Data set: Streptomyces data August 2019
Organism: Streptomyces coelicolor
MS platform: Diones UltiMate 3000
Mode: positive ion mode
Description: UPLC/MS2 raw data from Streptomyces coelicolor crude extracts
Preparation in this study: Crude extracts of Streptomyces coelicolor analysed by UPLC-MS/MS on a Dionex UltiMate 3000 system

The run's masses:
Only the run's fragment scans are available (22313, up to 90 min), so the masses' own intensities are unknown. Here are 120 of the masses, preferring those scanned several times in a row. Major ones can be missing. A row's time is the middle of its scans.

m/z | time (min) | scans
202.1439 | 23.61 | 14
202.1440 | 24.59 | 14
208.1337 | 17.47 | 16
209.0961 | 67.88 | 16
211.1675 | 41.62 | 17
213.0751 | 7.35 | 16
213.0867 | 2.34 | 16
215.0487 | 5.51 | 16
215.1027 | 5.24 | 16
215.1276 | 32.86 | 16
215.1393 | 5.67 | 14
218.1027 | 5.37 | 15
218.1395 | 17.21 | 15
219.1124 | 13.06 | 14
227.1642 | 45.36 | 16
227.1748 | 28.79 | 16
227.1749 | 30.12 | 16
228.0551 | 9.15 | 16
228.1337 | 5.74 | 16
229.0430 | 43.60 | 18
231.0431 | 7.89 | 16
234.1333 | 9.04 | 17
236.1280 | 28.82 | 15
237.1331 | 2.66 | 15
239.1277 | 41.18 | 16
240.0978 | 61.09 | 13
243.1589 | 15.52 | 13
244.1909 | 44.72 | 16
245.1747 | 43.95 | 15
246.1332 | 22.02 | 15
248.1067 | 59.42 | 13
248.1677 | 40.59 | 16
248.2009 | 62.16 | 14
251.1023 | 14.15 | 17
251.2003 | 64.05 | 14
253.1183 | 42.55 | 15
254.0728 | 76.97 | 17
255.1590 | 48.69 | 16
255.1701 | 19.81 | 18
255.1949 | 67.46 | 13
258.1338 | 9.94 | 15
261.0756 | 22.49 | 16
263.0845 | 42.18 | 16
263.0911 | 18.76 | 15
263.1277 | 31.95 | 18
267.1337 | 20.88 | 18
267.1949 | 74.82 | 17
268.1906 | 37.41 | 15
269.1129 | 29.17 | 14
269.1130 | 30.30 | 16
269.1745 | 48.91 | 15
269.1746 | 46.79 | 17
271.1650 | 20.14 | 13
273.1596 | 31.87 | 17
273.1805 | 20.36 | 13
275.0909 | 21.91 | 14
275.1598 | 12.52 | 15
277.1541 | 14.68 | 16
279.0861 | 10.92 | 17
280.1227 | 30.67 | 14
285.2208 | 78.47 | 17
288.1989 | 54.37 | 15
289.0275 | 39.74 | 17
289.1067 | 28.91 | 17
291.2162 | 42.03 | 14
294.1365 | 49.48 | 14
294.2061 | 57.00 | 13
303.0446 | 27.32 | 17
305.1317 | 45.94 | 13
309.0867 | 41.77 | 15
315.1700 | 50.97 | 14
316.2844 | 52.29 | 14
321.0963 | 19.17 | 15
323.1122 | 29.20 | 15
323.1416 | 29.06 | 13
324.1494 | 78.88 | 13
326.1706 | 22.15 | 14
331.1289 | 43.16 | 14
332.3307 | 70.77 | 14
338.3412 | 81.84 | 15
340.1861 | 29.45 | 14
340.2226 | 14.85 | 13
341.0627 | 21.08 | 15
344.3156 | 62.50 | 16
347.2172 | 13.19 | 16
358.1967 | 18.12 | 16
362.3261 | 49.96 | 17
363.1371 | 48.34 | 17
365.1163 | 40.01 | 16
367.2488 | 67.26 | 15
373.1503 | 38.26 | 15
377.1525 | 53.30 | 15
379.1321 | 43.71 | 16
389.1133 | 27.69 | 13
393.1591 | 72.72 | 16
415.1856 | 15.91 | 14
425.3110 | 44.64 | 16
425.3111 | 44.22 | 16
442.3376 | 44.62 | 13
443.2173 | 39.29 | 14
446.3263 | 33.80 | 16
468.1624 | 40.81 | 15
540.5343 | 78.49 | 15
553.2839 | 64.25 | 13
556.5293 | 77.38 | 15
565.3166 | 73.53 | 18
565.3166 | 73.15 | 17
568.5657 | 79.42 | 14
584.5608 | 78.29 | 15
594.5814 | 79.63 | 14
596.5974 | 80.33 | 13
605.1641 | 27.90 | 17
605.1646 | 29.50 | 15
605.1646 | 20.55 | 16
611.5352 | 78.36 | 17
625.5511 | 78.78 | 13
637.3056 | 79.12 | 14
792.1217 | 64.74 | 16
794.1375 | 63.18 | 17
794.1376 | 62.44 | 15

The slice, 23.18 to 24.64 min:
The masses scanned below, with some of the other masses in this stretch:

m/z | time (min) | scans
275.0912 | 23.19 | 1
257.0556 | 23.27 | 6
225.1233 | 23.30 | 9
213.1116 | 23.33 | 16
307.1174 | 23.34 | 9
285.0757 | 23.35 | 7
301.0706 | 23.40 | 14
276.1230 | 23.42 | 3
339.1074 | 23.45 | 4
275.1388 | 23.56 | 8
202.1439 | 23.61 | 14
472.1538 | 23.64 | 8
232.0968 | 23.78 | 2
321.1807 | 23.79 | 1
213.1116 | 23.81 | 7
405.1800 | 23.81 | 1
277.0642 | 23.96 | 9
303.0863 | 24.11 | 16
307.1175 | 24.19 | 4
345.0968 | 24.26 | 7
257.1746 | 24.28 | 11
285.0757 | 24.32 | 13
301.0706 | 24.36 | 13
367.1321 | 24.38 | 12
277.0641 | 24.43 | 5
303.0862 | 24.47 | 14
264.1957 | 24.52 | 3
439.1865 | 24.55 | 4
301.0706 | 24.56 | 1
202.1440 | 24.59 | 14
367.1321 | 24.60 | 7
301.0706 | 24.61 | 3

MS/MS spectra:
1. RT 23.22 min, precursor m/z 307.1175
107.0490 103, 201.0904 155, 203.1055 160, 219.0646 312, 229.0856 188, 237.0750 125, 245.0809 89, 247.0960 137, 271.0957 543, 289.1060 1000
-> C16H19O6+; most likely C16H18O6 as [M+H]+. No structure assigned.
Peak formulas, by exact mass:
- 289.1060: C16H17O5+ loss of H2O
- 271.0957: C16H15O4+ loss of 2 H2O
- 247.0960: C14H15O4+ loss of C2H4O2
- 245.0809: C14H13O4+ loss of C2H6O2
- 237.0750: C12H13O5+ loss of C4H6O
- 229.0856: C14H13O3+ loss of C2H6O3
- 219.0646: C12H11O4+ loss of C4H8O2
- 203.1055: C13H15O2+
- 201.0904: C13H13O2+
- 107.0490: C7H7O+

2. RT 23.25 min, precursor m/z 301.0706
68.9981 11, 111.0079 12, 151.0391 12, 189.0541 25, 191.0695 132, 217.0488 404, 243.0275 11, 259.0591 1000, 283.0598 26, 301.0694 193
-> Ion formula C16H13O6+; adduct and structure open.
Peak formulas, by exact mass:
- 301.0694: precursor
- 259.0591: C14H11O5+ loss of C2H2O
- 217.0488: C12H9O4+ loss of C4H4O2

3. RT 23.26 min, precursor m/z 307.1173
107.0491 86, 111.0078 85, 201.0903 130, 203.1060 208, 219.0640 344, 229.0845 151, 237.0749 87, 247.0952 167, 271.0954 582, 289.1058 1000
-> C16H19O6+; most likely C16H18O6 as [M+H]+. No structure assigned.
Peak formulas, by exact mass:
- 289.1058: C16H17O5+ loss of H2O
- 271.0954: C16H15O4+ loss of 2 H2O
- 247.0952: C14H15O4+ loss of C2H4O2
- 237.0749: C12H13O5+ loss of C4H6O
- 229.0845: C14H13O3+ loss of C2H6O3
- 219.0640: C12H11O4+ loss of C4H8O2
- 203.1060: C13H15O2+
- 201.0903: C13H13O2+
- 111.0078: C5H3O3+
- 107.0491: C7H7O+

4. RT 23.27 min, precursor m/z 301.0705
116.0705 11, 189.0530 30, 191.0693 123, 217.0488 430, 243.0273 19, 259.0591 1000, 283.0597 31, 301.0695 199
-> Ion formula C16H13O6+; adduct and structure open.
Peak formulas, by exact mass:
- 301.0695: precursor
- 259.0591: C14H11O5+ loss of C2H2O
- 217.0488: C12H9O4+ loss of C4H4O2

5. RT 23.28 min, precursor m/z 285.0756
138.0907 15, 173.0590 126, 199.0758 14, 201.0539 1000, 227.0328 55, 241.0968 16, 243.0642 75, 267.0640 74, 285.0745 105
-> C16H13O5+; most likely C16H12O5 as [M+H]+. No structure assigned.
Structure candidates for C16H12O5 [M+H]+, most likely first:
- 0.36 5-[(4-hydroxy-6-oxopyran-2-yl)methyl]-2-methylchromen-4-one, Cc1cc(=O)c2c(Cc3cc(O)cc(=O)o3)cccc2o1
- 0.12 Dehydromutactin, Cc1cc(O)c2c(O)cccc2c1-c1cc(O)cc(=O)o1
- 0.52 other
Peak formulas, by exact mass:
- 285.0745: precursor
- 267.0640: C16H11O4+ loss of H2O
- 243.0642: C14H11O4+ loss of C2H2O
- 227.0328: C13H7O4+ loss of C3H6O
- 201.0539: C12H9O3+ loss of C4H4O2
- 173.0590: C11H9O2+

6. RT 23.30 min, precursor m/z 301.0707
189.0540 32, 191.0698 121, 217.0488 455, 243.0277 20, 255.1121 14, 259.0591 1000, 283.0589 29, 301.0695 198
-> Ion formula C16H13O6+; adduct and structure open.
Peak formulas, by exact mass:
- 301.0695: precursor
- 259.0591: C14H11O5+ loss of C2H2O
- 217.0488: C12H9O4+ loss of C4H4O2

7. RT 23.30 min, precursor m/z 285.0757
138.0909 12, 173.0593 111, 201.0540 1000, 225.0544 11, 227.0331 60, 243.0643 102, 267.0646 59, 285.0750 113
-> C16H13O5+; most likely C16H12O5 as [M+H]+. No structure assigned.
Structure candidates for C16H12O5 [M+H]+, most likely first:
- 0.36 5-[(4-hydroxy-6-oxopyran-2-yl)methyl]-2-methylchromen-4-one, Cc1cc(=O)c2c(Cc3cc(O)cc(=O)o3)cccc2o1
- 0.12 Dehydromutactin, Cc1cc(O)c2c(O)cccc2c1-c1cc(O)cc(=O)o1
- 0.52 other
Peak formulas, by exact mass:
- 285.0750: precursor
- 267.0646: C16H11O4+ loss of H2O
- 243.0643: C14H11O4+ loss of C2H2O
- 227.0331: C13H7O4+ loss of C3H6O
- 201.0540: C12H9O3+ loss of C4H4O2
- 173.0593: C11H9O2+

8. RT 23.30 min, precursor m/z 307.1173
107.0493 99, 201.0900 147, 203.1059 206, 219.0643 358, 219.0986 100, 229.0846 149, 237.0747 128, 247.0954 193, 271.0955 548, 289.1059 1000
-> C16H19O6+; most likely C16H18O6 as [M+H]+. No structure assigned.
Peak formulas, by exact mass:
- 289.1059: C16H17O5+ loss of H2O
- 271.0955: C16H15O4+ loss of 2 H2O
- 247.0954: C14H15O4+ loss of C2H4O2
- 237.0747: C12H13O5+ loss of C4H6O
- 229.0846: C14H13O3+ loss of C2H6O3
- 219.0643: C12H11O4+ loss of C4H8O2
- 203.1059: C13H15O2+
- 201.0900: C13H13O2+
- 107.0493: C7H7O+

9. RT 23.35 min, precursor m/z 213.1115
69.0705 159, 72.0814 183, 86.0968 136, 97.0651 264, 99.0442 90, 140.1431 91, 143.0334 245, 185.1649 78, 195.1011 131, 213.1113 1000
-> Precursor loses H2O to 195.1011. By mass alone: 99.0442 C5H7O2+, 97.0651 C6H9O+, 72.0814 C4H10N+, 69.0705 C5H9+. Formula: undetermined. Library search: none.

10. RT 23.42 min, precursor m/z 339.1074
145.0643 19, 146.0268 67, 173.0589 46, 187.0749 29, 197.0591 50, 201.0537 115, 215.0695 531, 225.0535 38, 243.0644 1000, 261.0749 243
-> C16H19O8+; most likely C16H18O8 as [M+H]+. No structure assigned.
Peak formulas, by exact mass:
- 261.0749: C14H13O5+ loss of C2H6O3
- 243.0644: C14H11O4+
- 215.0695: C13H11O3+
- 201.0537: C12H9O3+
- 197.0591: C13H9O2+
- 173.0589: C11H9O2+

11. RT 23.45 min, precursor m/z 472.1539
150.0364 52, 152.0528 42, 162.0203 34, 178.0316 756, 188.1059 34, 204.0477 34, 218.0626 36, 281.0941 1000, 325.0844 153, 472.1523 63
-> Best ion formula, uncertain: C23H26N3O6S+.
Peak formulas, by exact mass:
- 472.1523: precursor
- 178.0316: C9H8NOS+
- 152.0528: C8H10NS+
- 150.0364: C8H8NS+

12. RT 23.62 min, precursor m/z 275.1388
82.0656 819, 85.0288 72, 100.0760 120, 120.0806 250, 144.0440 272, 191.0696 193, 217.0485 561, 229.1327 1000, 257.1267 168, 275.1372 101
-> C15H19N2O3+; most likely C15H18N2O3 as [M+H]+. No structure assigned.
Peak formulas, by exact mass:
- 275.1372: precursor
- 257.1267: C15H17N2O2+ loss of H2O
- 229.1327: C14H17N2O+ loss of CH2O2
- 191.0696: C11H11O3+ loss of C4H8N2
- 144.0440: C9H6NO+
- 120.0806: C8H10N+
- 100.0760: C5H10NO+
- 85.0288: C4H5O2+
- 82.0656: C5H8N+

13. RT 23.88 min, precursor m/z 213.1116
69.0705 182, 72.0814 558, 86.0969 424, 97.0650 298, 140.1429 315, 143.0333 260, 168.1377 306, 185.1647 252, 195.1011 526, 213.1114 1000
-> Precursor loses H2O to 195.1011. By mass alone: 97.0650 C6H9O+, 72.0814 C4H10N+, 69.0705 C5H9+. Formula: undetermined. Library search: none.

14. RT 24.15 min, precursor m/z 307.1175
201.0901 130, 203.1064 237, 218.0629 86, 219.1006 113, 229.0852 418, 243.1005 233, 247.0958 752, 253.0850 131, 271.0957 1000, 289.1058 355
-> C16H19O6+; most likely C16H18O6 as [M+H]+. No structure assigned.
Peak formulas, by exact mass:
- 289.1058: C16H17O5+ loss of H2O
- 271.0957: C16H15O4+ loss of 2 H2O
- 253.0850: C16H13O3+ loss of 3 H2O
- 247.0958: C14H15O4+ loss of C2H4O2
- 243.1005: C15H15O3+ loss of CH2O2 + H2O
- 229.0852: C14H13O3+ loss of C2H6O3
- 219.1006: C13H15O3+ loss of C3H4O3
- 203.1064: C13H15O2+
- 201.0901: C13H13O2+

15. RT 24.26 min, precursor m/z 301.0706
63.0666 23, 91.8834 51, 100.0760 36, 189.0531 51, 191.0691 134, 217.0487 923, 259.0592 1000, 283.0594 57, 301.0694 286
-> Ion formula C16H13O6+; adduct and structure open.
Peak formulas, by exact mass:
- 301.0694: precursor
- 283.0594: C16H11O5+ loss of H2O
- 259.0592: C14H11O5+ loss of C2H2O
- 217.0487: C12H9O4+ loss of C4H4O2
- 189.0531: C11H9O3+

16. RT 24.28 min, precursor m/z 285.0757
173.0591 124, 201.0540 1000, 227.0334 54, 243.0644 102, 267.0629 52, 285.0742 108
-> Ion formula C16H13O5+; adduct and structure open.
Peak formulas, by exact mass:
- 285.0742: precursor
- 267.0629: C16H11O4+ loss of H2O
- 243.0644: C14H11O4+ loss of C2H2O
- 227.0334: C13H7O4+ loss of C3H6O
- 201.0540: C12H9O3+ loss of C4H4O2
- 173.0591: C11H9O2+

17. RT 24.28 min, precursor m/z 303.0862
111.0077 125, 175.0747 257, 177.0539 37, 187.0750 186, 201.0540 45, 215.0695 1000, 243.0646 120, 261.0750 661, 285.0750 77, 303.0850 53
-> C16H15O6+; most likely C16H14O6 as [M+H]+. No structure assigned.
Peak formulas, by exact mass:
- 303.0850: precursor
- 285.0750: C16H13O5+ loss of H2O
- 261.0750: C14H13O5+ loss of C2H2O
- 243.0646: C14H11O4+ loss of C2H4O2
- 215.0695: C13H11O3+ loss of C3H4O3
- 201.0540: C12H9O3+
- 187.0750: C12H11O2+
- 175.0747: C11H11O2+
- 111.0077: C5H3O3+

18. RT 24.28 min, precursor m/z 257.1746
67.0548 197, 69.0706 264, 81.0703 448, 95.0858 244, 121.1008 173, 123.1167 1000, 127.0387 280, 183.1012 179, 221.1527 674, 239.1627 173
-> C14H25O4+; most likely C14H24O4 as [M+H]+. No structure assigned.
Peak formulas, by exact mass:
- 239.1627: C14H23O3+ loss of H2O
- 221.1527: C14H21O2+ loss of 2 H2O
- 183.1012: C10H15O3+ loss of C4H10O
- 127.0387: C6H7O3+
- 123.1167: C9H15+
- 121.1008: C9H13+
- 95.0858: C7H11+
- 81.0703: C6H9+
- 69.0706: C5H9+
- 67.0548: C5H7+

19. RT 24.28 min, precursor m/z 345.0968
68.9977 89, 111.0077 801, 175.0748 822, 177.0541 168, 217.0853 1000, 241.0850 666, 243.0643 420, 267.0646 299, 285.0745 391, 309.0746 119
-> C18H17O7+; most likely C18H16O7 as [M+H]+. No structure assigned.
Structure candidates for C18H16O7 [M+H]+, most likely first:
- 0.12 Huanglongmycin C, CC(=O)CC1(O)CC(=O)c2c(Cc3cc(O)cc(=O)o3)cccc2O1
- 0.03 CC(=O)CC1(O)CC(=O)c2c(O)cccc2C1c1cc(O)cc(=O)o1 (in silico)
- 0.85 other
Peak formulas, by exact mass:
- 309.0746: C18H13O5+ loss of 2 H2O
- 285.0745: C16H13O5+ loss of C2H4O2
- 267.0646: C16H11O4+ loss of C2H6O3
- 243.0643: C14H11O4+
- 241.0850: C15H13O3+
- 217.0853: C13H13O3+
- 177.0541: C10H9O3+
- 175.0748: C11H11O2+
- 111.0077: C5H3O3+
- 68.9977: C3HO2+

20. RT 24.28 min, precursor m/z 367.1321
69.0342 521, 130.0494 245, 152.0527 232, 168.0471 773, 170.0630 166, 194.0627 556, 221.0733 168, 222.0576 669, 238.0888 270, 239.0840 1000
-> C17H23N2O5S+; most likely C17H22N2O5S as [M+H]+. No structure assigned. Class: Carboxylic acids and derivatives.
Peak formulas, by exact mass:
- 239.0840: C11H15N2O2S+
- 238.0888: C12H16NO2S+
- 222.0576: C11H12NO2S+
- 221.0733: C11H13N2OS+
- 194.0627: C10H12NOS+
- 170.0630: C8H12NOS+
- 168.0471: C8H10NOS+
- 152.0527: C8H10NS+
- 130.0494: C5H8NO3+
- 69.0342: C4H5O+

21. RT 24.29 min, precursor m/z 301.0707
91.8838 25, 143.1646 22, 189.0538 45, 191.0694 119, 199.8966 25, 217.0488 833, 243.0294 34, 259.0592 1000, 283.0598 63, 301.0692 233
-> Ion formula C16H13O6+; adduct and structure open.
Peak formulas, by exact mass:
- 301.0692: precursor
- 283.0598: C16H11O5+ loss of H2O
- 259.0592: C14H11O5+ loss of C2H2O
- 217.0488: C12H9O4+ loss of C4H4O2
- 189.0538: C11H9O3+

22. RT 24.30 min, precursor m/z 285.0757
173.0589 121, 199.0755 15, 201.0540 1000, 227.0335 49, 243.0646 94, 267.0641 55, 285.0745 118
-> Ion formula C16H13O5+; adduct and structure open.
Peak formulas, by exact mass:
- 285.0745: precursor
- 267.0641: C16H11O4+ loss of H2O
- 243.0646: C14H11O4+ loss of C2H2O
- 227.0335: C13H7O4+ loss of C3H6O
- 201.0540: C12H9O3+ loss of C4H4O2
- 173.0589: C11H9O2+

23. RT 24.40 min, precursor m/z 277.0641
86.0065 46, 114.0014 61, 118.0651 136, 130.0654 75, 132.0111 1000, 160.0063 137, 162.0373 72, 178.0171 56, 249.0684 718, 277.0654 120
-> C13H13N2O3S+; most likely C13H12N2O3S as [M+H]+. No structure assigned.
Structure candidates for C13H12N2O3S [M+H]+, most likely first:
- 0.09 O=C(O)C1CSC(c2c[nH]c3ccccc23)C(=O)N1 (in silico)
- 0.04 O=C(O)C1CSC(=O)C(c2c[nH]c3ccccc23)N1 (in silico)
- 0.87 other
Peak formulas, by exact mass:
- 277.0654: precursor
- 249.0684: C12H13N2O2S+ loss of CO
- 162.0373: C9H8NS+
- 160.0063: C5H6NO3S+
- 132.0111: C4H6NO2S+
- 130.0654: C9H8N+
- 118.0651: C8H8N+
- 114.0014: C4H4NOS+
- 86.0065: C3H4NS+

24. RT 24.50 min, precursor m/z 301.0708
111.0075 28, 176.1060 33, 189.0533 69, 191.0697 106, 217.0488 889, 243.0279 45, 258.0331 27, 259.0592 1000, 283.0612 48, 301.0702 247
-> Ion formula C16H13O6+; adduct and structure open.
Peak formulas, by exact mass:
- 301.0702: precursor
- 259.0592: C14H11O5+ loss of C2H2O
- 243.0279: C13H7O5+ loss of C3H6O
- 217.0488: C12H9O4+ loss of C4H4O2
- 189.0533: C11H9O3+

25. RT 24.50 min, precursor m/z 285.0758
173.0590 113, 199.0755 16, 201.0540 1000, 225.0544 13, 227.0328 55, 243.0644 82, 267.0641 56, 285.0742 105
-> C16H13O5+; most likely C16H12O5 as [M+H]+. No structure assigned.
Structure candidates for C16H12O5 [M+H]+, most likely first:
- 0.36 5-[(4-hydroxy-6-oxopyran-2-yl)methyl]-2-methylchromen-4-one, Cc1cc(=O)c2c(Cc3cc(O)cc(=O)o3)cccc2o1
- 0.12 Dehydromutactin, Cc1cc(O)c2c(O)cccc2c1-c1cc(O)cc(=O)o1
- 0.52 other
Peak formulas, by exact mass:
- 285.0742: precursor
- 267.0641: C16H11O4+ loss of H2O
- 243.0644: C14H11O4+ loss of C2H2O
- 227.0328: C13H7O4+ loss of C3H6O
- 201.0540: C12H9O3+ loss of C4H4O2
- 173.0590: C11H9O2+

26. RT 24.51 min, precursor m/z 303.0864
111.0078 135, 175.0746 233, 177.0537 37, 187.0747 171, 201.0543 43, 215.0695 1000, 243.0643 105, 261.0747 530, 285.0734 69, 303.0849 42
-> C16H15O6+; most likely C16H14O6 as [M+H]+. No structure assigned.
Peak formulas, by exact mass:
- 303.0849: precursor
- 285.0734: C16H13O5+ loss of H2O
- 261.0747: C14H13O5+ loss of C2H2O
- 243.0643: C14H11O4+ loss of C2H4O2
- 215.0695: C13H11O3+ loss of C3H4O3
- 201.0543: C12H9O3+
- 187.0747: C12H11O2+
- 175.0746: C11H11O2+
- 111.0078: C5H3O3+

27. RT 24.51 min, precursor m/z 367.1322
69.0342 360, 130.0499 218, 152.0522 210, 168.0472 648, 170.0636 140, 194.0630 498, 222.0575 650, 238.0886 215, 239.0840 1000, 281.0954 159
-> C17H23N2O5S+; most likely C17H22N2O5S as [M+H]+. No structure assigned. Class: Carboxylic acids and derivatives.
Peak formulas, by exact mass:
- 281.0954: C13H17N2O3S+ loss of C4H6O2
- 239.0840: C11H15N2O2S+
- 238.0886: C12H16NO2S+
- 222.0575: C11H12NO2S+
- 194.0630: C10H12NOS+
- 170.0636: C8H12NOS+
- 168.0472: C8H10NOS+
- 152.0522: C8H10NS+
- 130.0499: C5H8NO3+
- 69.0342: C4H5O+

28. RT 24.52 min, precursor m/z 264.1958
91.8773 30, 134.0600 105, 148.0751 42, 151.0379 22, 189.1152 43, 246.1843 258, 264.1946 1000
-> C16H26NO2+; most likely C16H25NO2 as [M+H]+. No structure assigned.
Peak formulas, by exact mass:
- 264.1946: precursor
- 246.1843: C16H24NO+ loss of H2O
- 189.1152: C12H15NO+•
- 148.0751: C9H10NO+
- 134.0600: C8H8NO+

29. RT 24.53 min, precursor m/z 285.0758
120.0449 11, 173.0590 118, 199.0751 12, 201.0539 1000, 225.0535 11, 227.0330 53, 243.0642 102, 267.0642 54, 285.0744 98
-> C16H13O5+; most likely C16H12O5 as [M+H]+. No structure assigned.
Structure candidates for C16H12O5 [M+H]+, most likely first:
- 0.36 5-[(4-hydroxy-6-oxopyran-2-yl)methyl]-2-methylchromen-4-one, Cc1cc(=O)c2c(Cc3cc(O)cc(=O)o3)cccc2o1
- 0.12 Dehydromutactin, Cc1cc(O)c2c(O)cccc2c1-c1cc(O)cc(=O)o1
- 0.52 other
Peak formulas, by exact mass:
- 285.0744: precursor
- 267.0642: C16H11O4+ loss of H2O
- 243.0642: C14H11O4+ loss of C2H2O
- 227.0330: C13H7O4+ loss of C3H6O
- 201.0539: C12H9O3+ loss of C4H4O2
- 173.0590: C11H9O2+

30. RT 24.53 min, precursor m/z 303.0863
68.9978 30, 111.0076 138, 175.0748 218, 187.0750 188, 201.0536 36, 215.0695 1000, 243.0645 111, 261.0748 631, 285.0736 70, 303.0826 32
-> C16H15O6+; most likely C16H14O6 as [M+H]+. No structure assigned.
Peak formulas, by exact mass:
- 303.0826: precursor
- 285.0736: C16H13O5+ loss of H2O
- 261.0748: C14H13O5+ loss of C2H2O
- 243.0645: C14H11O4+ loss of C2H4O2
- 215.0695: C13H11O3+ loss of C3H4O3
- 187.0750: C12H11O2+
- 175.0748: C11H11O2+
- 111.0076: C5H3O3+

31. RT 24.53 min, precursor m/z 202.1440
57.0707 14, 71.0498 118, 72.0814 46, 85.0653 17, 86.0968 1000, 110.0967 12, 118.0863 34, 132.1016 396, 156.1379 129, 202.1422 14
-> C10H20NO3+; most likely C10H19NO3 as [M+H]+. No structure assigned. Class: Carboxylic acids and derivatives.
Peak formulas, by exact mass:
- 202.1422: precursor
- 156.1379: C9H18NO+ loss of CH2O2
- 132.1016: C6H14NO2+ loss of C4H6O
- 86.0968: C5H12N+
- 72.0814: C4H10N+
- 71.0498: C4H7O+

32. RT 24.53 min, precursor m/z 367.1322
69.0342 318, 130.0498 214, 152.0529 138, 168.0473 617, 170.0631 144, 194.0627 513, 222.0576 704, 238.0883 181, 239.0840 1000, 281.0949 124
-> C17H23N2O5S+; most likely C17H22N2O5S as [M+H]+. No structure assigned. Class: Carboxylic acids and derivatives.
Peak formulas, by exact mass:
- 281.0949: C13H17N2O3S+ loss of C4H6O2
- 239.0840: C11H15N2O2S+
- 238.0883: C12H16NO2S+
- 222.0576: C11H12NO2S+
- 194.0627: C10H12NOS+
- 170.0631: C8H12NOS+
- 168.0473: C8H10NOS+
- 152.0529: C8H10NS+
- 130.0498: C5H8NO3+
- 69.0342: C4H5O+

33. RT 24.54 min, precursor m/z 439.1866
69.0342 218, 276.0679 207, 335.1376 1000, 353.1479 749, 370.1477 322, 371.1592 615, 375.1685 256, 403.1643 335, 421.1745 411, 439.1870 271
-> C24H27N2O6+; most likely C24H26N2O6 as [M+H]+. No structure assigned.
Peak formulas, by exact mass:
- 439.1870: precursor
- 421.1745: C24H25N2O5+ loss of H2O
- 403.1643: C24H23N2O4+ loss of 2 H2O
- 375.1685: C23H23N2O3+ loss of CH2O2 + H2O
- 371.1592: C20H23N2O5+ loss of C4H4O
- 353.1479: C20H21N2O4+ loss of C4H6O2
- 335.1376: C20H19N2O3+
- 69.0342: C4H5O+

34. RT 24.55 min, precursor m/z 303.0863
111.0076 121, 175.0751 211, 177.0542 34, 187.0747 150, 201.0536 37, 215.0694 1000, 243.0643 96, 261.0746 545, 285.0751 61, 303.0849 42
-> C16H15O6+; most likely C16H14O6 as [M+H]+. No structure assigned.
Peak formulas, by exact mass:
- 303.0849: precursor
- 285.0751: C16H13O5+ loss of H2O
- 261.0746: C14H13O5+ loss of C2H2O
- 243.0643: C14H11O4+ loss of C2H4O2
- 215.0694: C13H11O3+ loss of C3H4O3
- 187.0747: C12H11O2+
- 175.0751: C11H11O2+
- 111.0076: C5H3O3+

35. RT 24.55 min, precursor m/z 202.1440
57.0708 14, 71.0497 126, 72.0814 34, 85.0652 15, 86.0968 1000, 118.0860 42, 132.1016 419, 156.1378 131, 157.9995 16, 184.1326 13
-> C10H20NO3+; most likely C10H19NO3 as [M+H]+. No structure assigned. Class: Carboxylic acids and derivatives.
Peak formulas, by exact mass:
- 156.1378: C9H18NO+ loss of CH2O2
- 132.1016: C6H14NO2+ loss of C4H6O
- 118.0860: C5H12NO2+ loss of C5H8O
- 86.0968: C5H12N+
- 71.0497: C4H7O+

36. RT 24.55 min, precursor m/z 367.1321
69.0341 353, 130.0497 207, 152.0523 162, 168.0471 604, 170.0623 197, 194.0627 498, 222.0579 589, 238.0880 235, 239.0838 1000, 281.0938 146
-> C17H23N2O5S+; most likely C17H22N2O5S as [M+H]+. No structure assigned. Class: Carboxylic acids and derivatives.
Peak formulas, by exact mass:
- 281.0938: C13H17N2O3S+ loss of C4H6O2
- 239.0838: C11H15N2O2S+
- 238.0880: C12H16NO2S+
- 222.0579: C11H12NO2S+
- 194.0627: C10H12NOS+
- 170.0623: C8H12NOS+
- 168.0471: C8H10NOS+
- 152.0523: C8H10NS+
- 130.0497: C5H8NO3+
- 69.0341: C4H5O+

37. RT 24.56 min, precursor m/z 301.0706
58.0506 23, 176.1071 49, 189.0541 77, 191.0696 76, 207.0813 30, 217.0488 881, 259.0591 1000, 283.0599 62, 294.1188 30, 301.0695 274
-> Ion formula C16H13O6+; adduct and structure open.
Peak formulas, by exact mass:
- 301.0695: precursor
- 283.0599: C16H11O5+ loss of H2O
- 259.0591: C14H11O5+ loss of C2H2O
- 217.0488: C12H9O4+ loss of C4H4O2
- 189.0541: C11H9O3+

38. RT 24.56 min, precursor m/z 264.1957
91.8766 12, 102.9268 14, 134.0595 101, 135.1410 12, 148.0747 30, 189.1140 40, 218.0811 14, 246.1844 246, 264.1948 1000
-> C16H26NO2+; most likely C16H25NO2 as [M+H]+. No structure assigned.
Peak formulas, by exact mass:
- 264.1948: precursor
- 246.1844: C16H24NO+ loss of H2O
- 189.1140: C12H15NO+•
- 148.0747: C9H10NO+
- 134.0595: C8H8NO+

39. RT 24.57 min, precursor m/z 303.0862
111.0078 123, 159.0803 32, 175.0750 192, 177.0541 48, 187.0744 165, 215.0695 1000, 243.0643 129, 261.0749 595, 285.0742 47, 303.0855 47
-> C16H15O6+; most likely C16H14O6 as [M+H]+. No structure assigned.
Peak formulas, by exact mass:
- 303.0855: precursor
- 285.0742: C16H13O5+ loss of H2O
- 261.0749: C14H13O5+ loss of C2H2O
- 243.0643: C14H11O4+ loss of C2H4O2
- 215.0695: C13H11O3+ loss of C3H4O3
- 187.0744: C12H11O2+
- 177.0541: C10H9O3+
- 175.0750: C11H11O2+
- 111.0078: C5H3O3+

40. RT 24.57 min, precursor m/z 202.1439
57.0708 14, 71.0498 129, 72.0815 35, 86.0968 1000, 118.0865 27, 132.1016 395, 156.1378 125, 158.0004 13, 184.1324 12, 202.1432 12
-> C10H20NO3+; most likely C10H19NO3 as [M+H]+. No structure assigned. Class: Carboxylic acids and derivatives.
Peak formulas, by exact mass:
- 202.1432: precursor
- 156.1378: C9H18NO+ loss of CH2O2
- 132.1016: C6H14NO2+ loss of C4H6O
- 86.0968: C5H12N+
- 71.0498: C4H7O+

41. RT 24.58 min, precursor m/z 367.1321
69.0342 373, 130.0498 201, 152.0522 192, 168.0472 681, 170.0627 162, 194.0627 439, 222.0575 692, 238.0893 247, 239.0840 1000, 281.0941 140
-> C17H23N2O5S+; most likely C17H22N2O5S as [M+H]+. No structure assigned. Class: Carboxylic acids and derivatives.
Peak formulas, by exact mass:
- 281.0941: C13H17N2O3S+ loss of C4H6O2
- 239.0840: C11H15N2O2S+
- 238.0893: C12H16NO2S+
- 222.0575: C11H12NO2S+
- 194.0627: C10H12NOS+
- 170.0627: C8H12NOS+
- 168.0472: C8H10NOS+
- 152.0522: C8H10NS+
- 130.0498: C5H8NO3+
- 69.0342: C4H5O+

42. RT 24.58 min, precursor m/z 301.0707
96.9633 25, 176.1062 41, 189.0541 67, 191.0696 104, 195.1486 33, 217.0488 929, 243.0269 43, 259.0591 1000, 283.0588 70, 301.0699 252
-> Ion formula C16H13O6+; adduct and structure open.
Peak formulas, by exact mass:
- 301.0699: precursor
- 283.0588: C16H11O5+ loss of H2O
- 259.0591: C14H11O5+ loss of C2H2O
- 243.0269: C13H7O5+ loss of C3H6O
- 217.0488: C12H9O4+ loss of C4H4O2
- 189.0541: C11H9O3+

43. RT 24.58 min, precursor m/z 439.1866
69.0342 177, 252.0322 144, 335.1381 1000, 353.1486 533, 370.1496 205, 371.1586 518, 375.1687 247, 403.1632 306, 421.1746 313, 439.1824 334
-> C24H27N2O6+; most likely C24H26N2O6 as [M+H]+. No structure assigned.
Peak formulas, by exact mass:
- 439.1824: precursor
- 421.1746: C24H25N2O5+ loss of H2O
- 403.1632: C24H23N2O4+ loss of 2 H2O
- 375.1687: C23H23N2O3+ loss of CH2O2 + H2O
- 371.1586: C20H23N2O5+ loss of C4H4O
- 370.1496: C20H22N2O5+•
- 353.1486: C20H21N2O4+ loss of C4H6O2
- 335.1381: C20H19N2O3+
- 69.0342: C4H5O+

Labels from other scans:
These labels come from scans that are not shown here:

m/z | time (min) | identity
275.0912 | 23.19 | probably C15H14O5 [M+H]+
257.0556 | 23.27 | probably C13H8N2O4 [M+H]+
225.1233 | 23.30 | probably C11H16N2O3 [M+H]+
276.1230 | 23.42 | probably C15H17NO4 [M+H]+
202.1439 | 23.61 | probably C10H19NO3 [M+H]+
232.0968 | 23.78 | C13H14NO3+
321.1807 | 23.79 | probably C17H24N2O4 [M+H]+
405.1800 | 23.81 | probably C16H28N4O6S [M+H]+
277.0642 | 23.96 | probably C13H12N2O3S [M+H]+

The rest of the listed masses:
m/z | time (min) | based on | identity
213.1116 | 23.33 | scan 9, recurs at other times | unknown (perhaps background, or a peak's tail)
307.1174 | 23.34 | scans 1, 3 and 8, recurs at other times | probably C16H18O6 [M+H]+ (perhaps background, or a peak's tail)
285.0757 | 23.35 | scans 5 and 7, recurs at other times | probably C16H12O5 [M+H]+ (perhaps background, or a peak's tail)
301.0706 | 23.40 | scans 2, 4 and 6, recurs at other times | C16H13O6+ (perhaps background, or a peak's tail)
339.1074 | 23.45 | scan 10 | probably C16H18O8 [M+H]+
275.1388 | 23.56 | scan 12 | probably C15H18N2O3 [M+H]+
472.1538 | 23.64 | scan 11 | tentatively C23H26N3O6S+
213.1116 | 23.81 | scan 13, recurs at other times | unknown (perhaps background, or a peak's tail)
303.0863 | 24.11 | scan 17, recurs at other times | probably C16H14O6 [M+H]+ (perhaps background, or a peak's tail)
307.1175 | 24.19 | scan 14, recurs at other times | probably C16H18O6 [M+H]+ (perhaps background, or a peak's tail)
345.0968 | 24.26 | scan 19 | probably C18H16O7 [M+H]+
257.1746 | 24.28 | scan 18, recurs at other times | probably C14H24O4 [M+H]+ (perhaps background, or a peak's tail)
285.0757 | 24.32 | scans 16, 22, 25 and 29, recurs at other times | probably C16H12O5 [M+H]+ (perhaps background, or a peak's tail)
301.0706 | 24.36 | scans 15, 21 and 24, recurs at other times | C16H13O6+ (perhaps background, or a peak's tail)
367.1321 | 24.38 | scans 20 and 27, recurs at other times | probably C17H22N2O5S [M+H]+ (perhaps background, or a peak's tail)
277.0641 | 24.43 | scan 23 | probably C13H12N2O3S [M+H]+
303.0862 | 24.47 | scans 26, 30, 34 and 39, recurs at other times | probably C16H14O6 [M+H]+ (perhaps background, or a peak's tail)
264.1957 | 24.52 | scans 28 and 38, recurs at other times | probably C16H25NO2 [M+H]+ (perhaps background, or a peak's tail)
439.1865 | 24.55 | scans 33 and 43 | probably C24H26N2O6 [M+H]+
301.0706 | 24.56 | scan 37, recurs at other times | C16H13O6+ (perhaps background, or a peak's tail)
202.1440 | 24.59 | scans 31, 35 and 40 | probably C10H19NO3 [M+H]+
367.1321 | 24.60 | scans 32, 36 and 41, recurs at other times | probably C17H22N2O5S [M+H]+ (perhaps background, or a peak's tail)
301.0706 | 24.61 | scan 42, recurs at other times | C16H13O6+ (perhaps background, or a peak's tail)